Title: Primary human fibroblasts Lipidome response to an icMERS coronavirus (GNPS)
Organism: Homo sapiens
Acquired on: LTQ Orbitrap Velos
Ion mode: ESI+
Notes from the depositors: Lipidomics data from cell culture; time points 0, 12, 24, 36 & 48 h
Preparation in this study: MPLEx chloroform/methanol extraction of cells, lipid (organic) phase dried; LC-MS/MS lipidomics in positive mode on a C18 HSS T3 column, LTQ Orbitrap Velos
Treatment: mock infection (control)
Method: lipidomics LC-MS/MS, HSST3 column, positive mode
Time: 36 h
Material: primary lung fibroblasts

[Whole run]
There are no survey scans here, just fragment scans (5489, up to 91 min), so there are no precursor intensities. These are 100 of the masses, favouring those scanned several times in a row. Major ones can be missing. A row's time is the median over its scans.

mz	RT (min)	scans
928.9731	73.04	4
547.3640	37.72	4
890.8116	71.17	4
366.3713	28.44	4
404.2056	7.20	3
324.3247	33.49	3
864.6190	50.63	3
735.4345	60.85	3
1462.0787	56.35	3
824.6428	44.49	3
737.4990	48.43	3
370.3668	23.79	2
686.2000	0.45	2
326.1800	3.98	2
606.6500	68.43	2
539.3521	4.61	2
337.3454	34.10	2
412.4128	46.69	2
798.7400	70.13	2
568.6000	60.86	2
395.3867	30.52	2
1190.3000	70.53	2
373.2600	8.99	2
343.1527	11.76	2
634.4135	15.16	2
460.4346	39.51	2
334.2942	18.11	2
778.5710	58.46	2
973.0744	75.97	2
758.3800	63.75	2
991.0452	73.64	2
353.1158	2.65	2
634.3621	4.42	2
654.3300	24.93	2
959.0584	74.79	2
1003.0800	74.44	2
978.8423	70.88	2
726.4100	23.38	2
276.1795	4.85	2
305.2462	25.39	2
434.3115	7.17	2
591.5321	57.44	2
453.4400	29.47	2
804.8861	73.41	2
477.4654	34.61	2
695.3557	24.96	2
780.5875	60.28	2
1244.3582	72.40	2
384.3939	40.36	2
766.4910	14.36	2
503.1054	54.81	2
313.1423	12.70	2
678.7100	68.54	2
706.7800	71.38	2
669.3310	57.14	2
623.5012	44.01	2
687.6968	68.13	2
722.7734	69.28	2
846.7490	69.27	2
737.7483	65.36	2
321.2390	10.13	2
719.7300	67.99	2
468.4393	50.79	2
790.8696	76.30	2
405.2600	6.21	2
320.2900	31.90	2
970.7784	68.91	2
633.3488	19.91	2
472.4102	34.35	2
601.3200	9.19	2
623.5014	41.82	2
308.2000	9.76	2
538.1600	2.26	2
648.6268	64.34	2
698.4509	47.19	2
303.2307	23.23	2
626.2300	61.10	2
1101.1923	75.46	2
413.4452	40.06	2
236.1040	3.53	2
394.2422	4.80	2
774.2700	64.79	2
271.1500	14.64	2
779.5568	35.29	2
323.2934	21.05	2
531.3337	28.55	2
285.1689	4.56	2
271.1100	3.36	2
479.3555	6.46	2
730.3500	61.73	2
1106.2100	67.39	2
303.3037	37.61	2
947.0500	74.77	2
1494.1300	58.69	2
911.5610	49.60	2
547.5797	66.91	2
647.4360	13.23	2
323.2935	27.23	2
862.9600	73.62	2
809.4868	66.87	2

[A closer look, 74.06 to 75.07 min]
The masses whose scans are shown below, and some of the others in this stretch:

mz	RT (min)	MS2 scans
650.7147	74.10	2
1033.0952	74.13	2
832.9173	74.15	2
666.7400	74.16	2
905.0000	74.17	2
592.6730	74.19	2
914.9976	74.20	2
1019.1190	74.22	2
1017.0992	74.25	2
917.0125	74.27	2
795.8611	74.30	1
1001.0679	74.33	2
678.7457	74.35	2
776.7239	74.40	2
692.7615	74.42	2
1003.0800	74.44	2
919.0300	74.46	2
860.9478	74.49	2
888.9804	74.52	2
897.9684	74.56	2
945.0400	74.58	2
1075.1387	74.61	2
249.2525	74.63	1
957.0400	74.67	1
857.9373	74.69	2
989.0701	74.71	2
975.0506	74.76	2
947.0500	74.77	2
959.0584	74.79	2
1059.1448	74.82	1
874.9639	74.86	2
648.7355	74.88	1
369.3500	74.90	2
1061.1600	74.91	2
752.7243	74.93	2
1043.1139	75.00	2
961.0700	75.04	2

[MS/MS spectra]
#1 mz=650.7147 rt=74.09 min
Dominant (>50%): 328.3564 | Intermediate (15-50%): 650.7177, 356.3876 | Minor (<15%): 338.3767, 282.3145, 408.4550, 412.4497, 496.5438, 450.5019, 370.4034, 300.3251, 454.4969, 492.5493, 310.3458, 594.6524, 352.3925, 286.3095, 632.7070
Tentative composition C44H92NO+.
Fragment ions: 282.3145: C19H40N+ | 300.3251: C19H42NO+ | 328.3564: C21H46NO+ | 338.3767: C23H48N+ | 356.3876: C23H50NO+ | 370.4034: C24H52NO+ | 408.4550: C28H58N+ | 412.4497: C27H58NO+ | 450.5019: C31H64N+ | 454.4969: C30H64NO+ | 492.5493: C34H70N+ | 496.5438: C33H70NO+ | 650.7177: C44H92NO+ precursor

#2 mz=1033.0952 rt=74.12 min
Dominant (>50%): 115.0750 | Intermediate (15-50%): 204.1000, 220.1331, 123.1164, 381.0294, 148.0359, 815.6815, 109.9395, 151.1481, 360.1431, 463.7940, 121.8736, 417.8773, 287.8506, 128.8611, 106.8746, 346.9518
By mass alone: 151.1481 C11H19+, 123.1164 C9H15+.

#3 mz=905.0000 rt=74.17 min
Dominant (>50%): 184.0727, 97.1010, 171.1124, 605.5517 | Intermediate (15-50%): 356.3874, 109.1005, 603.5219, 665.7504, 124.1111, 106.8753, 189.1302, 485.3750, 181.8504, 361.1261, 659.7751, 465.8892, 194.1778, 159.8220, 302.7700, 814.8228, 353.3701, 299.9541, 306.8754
By mass alone: 124.1111 C8H14N+, 109.1005 C8H13+, 97.1010 C7H13+.

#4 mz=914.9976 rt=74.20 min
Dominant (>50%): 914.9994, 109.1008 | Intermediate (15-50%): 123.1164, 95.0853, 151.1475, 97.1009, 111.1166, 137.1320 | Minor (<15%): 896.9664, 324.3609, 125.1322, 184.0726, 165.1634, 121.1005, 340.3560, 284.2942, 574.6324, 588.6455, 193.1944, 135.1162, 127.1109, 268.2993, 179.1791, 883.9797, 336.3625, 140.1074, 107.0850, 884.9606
By mass alone: 165.1634 C12H21+, 151.1475 C11H19+, 137.1320 C10H17+, 135.1162 C10H15+, 125.1322 C9H17+, 123.1164 C9H15+, 121.1005 C9H13+, 111.1166 C8H15+, 109.1008 C8H13+, 97.1009 C7H13+, 95.0853 C7H11+.

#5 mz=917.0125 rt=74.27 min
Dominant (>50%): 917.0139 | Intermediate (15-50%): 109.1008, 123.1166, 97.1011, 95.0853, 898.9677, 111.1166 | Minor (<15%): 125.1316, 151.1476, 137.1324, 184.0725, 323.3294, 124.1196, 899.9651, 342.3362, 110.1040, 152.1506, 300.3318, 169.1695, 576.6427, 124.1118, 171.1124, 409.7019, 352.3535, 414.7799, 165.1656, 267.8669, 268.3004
By mass alone: 169.1695 C10H21N2+, 151.1476 C11H19+, 137.1324 C10H17+, 125.1316 C9H17+, 124.1118 C8H14N+, 123.1166 C9H15+, 111.1166 C8H15+, 109.1008 C8H13+, 97.1011 C7H13+, 95.0853 C7H11+.

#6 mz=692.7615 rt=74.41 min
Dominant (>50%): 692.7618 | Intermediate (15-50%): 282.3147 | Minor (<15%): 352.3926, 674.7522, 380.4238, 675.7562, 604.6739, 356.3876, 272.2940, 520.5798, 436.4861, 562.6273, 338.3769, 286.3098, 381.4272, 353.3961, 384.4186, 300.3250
Likely inorganic or metal-containing ion. This scan alone may not settle the call.

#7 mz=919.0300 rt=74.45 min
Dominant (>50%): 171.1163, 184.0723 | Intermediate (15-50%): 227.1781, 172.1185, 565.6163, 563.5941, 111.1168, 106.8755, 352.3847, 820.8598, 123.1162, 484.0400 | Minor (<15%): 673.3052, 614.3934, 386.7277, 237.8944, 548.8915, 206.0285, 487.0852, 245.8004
By mass alone: 171.1163 C13H15+, 123.1162 C9H15+, 111.1168 C8H15+.

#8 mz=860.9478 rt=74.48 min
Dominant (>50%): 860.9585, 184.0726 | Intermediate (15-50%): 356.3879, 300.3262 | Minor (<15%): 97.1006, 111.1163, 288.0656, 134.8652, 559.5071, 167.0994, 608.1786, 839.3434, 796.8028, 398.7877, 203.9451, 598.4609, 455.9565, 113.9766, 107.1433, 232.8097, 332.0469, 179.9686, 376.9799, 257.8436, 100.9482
By mass alone: 111.1163 C8H15+, 97.1006 C7H13+.

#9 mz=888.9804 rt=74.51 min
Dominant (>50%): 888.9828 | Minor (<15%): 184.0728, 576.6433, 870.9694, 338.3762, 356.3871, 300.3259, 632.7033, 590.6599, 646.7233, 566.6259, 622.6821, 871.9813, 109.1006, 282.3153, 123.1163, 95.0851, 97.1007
Neutral losses: H2O to 870.9694. By mass alone: 123.1163 C9H15+, 109.1006 C8H13+, 97.1007 C7H13+, 95.0851 C7H11+.

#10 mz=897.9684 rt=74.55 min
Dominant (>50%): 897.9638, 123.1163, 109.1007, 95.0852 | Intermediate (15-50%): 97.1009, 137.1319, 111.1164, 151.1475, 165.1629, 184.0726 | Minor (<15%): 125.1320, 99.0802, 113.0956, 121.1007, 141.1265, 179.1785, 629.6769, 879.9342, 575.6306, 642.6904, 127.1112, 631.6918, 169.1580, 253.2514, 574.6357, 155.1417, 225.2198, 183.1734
By mass alone: 165.1629 C12H21+, 151.1475 C11H19+, 137.1319 C10H17+, 125.1320 C9H17+, 123.1163 C9H15+, 121.1007 C9H13+, 111.1164 C8H15+, 109.1007 C8H13+, 97.1009 C7H13+, 95.0852 C7H11+.

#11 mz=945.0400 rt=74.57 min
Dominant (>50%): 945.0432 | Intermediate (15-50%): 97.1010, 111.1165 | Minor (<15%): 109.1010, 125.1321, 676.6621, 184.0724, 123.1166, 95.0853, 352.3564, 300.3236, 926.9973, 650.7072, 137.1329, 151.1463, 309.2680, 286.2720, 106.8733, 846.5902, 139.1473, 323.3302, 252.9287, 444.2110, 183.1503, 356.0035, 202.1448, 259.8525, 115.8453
By mass alone: 139.1473 C10H19+, 137.1329 C10H17+, 125.1321 C9H17+, 123.1166 C9H15+, 111.1165 C8H15+, 109.1010 C8H13+, 97.1010 C7H13+, 95.0853 C7H11+.

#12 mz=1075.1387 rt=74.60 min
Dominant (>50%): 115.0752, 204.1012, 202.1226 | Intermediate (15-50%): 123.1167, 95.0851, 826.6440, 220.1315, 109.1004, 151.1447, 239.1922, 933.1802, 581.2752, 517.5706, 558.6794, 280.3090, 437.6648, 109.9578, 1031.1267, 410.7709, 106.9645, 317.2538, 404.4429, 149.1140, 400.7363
By mass alone: 123.1167 C9H15+, 109.1004 C8H13+, 95.0851 C7H11+.

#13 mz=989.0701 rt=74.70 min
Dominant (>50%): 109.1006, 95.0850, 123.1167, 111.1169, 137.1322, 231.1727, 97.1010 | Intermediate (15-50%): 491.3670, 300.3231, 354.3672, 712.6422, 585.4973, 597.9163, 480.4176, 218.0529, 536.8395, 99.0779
Tentative composition C67H138NO2+.
Fragment ions: 95.0850: C7H11+ | 97.1010: C7H13+ | 109.1006: C8H13+ | 111.1169: C8H15+ | 123.1167: C9H15+ | 137.1322: C10H17+

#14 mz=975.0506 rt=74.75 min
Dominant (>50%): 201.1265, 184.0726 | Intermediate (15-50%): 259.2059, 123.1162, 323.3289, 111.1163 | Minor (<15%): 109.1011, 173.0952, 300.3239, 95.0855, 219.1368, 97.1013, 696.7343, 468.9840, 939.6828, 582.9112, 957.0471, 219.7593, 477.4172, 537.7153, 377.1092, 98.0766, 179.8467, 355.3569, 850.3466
By mass alone: 123.1162 C9H15+, 111.1163 C8H15+, 109.1011 C8H13+, 97.1013 C7H13+, 95.0855 C7H11+.

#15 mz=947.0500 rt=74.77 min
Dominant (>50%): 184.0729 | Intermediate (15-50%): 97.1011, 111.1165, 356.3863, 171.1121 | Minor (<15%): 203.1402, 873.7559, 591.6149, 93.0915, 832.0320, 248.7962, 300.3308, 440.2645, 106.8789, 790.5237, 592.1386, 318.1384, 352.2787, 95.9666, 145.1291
By mass alone: 111.1165 C8H15+, 97.1011 C7H13+.

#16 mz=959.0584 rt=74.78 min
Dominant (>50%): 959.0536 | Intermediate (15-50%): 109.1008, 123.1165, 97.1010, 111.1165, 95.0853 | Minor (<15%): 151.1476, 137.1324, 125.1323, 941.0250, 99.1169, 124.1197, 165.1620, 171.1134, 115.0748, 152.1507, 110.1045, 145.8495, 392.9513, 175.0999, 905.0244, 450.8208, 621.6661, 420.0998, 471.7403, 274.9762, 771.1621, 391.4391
Neutral losses: 3 H2O to 905.0244. By mass alone: 151.1476 C11H19+, 137.1324 C10H17+, 125.1323 C9H17+, 123.1165 C9H15+, 111.1165 C8H15+, 109.1008 C8H13+, 99.1169 C7H15+, 97.1010 C7H13+, 95.0853 C7H11+.

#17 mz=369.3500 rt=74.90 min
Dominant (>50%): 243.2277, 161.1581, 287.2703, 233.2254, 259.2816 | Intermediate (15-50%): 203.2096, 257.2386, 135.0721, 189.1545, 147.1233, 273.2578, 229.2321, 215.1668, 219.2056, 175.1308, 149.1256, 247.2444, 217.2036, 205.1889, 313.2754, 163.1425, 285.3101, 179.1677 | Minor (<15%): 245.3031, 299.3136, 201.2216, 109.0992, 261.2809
The ion is C27H45+. This scan alone may not settle the call. Much of the strong signal is not assigned to this ion.

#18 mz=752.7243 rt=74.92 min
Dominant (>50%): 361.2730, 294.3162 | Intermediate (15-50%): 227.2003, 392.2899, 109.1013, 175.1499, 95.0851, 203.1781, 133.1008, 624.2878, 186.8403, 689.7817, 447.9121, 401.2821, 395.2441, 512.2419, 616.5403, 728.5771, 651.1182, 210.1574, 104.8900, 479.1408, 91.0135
Tentative composition C51H94NO2+.

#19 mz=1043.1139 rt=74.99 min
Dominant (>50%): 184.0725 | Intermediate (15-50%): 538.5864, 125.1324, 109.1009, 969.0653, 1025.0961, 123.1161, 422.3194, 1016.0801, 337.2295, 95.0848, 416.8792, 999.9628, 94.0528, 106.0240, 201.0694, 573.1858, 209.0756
By mass alone: 125.1324 C9H17+, 123.1161 C9H15+, 109.1009 C8H13+, 95.0848 C7H11+.

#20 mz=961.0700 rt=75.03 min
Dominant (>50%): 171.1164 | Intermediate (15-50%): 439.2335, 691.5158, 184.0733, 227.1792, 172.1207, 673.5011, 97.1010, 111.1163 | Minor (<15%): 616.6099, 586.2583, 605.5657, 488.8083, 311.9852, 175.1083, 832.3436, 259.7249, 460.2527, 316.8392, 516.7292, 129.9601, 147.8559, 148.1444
By mass alone: 171.1164 C13H15+, 148.1444 C6H18N3O+, 111.1163 C8H15+, 97.1010 C7H13+.

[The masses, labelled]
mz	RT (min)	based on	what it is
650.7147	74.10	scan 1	tentatively C44H92NO+
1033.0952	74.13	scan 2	unlabelled
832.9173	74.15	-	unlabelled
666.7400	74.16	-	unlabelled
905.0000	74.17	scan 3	unlabelled
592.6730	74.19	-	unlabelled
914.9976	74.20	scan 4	unlabelled
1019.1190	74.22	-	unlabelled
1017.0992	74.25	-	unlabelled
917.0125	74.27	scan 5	unlabelled
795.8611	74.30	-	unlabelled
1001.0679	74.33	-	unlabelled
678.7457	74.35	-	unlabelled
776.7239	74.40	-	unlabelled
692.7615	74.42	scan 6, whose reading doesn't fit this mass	unlabelled
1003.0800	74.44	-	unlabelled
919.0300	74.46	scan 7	unlabelled
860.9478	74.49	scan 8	unlabelled
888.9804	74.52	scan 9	unlabelled
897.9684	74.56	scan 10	unlabelled
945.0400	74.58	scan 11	unlabelled
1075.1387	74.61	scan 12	unlabelled
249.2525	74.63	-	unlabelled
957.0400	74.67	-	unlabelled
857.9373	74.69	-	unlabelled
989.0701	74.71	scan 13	tentatively C67H138NO2+
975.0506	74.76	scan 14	unlabelled
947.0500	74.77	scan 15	unlabelled
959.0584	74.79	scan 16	unlabelled
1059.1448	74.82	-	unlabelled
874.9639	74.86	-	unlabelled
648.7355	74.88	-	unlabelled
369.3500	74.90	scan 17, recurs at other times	probably C27H45+ (the spectrum may be mixed) (perhaps background, or a peak's tail)
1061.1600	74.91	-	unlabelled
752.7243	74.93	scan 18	tentatively C51H94NO2+
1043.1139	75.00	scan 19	unlabelled
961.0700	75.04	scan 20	unlabelled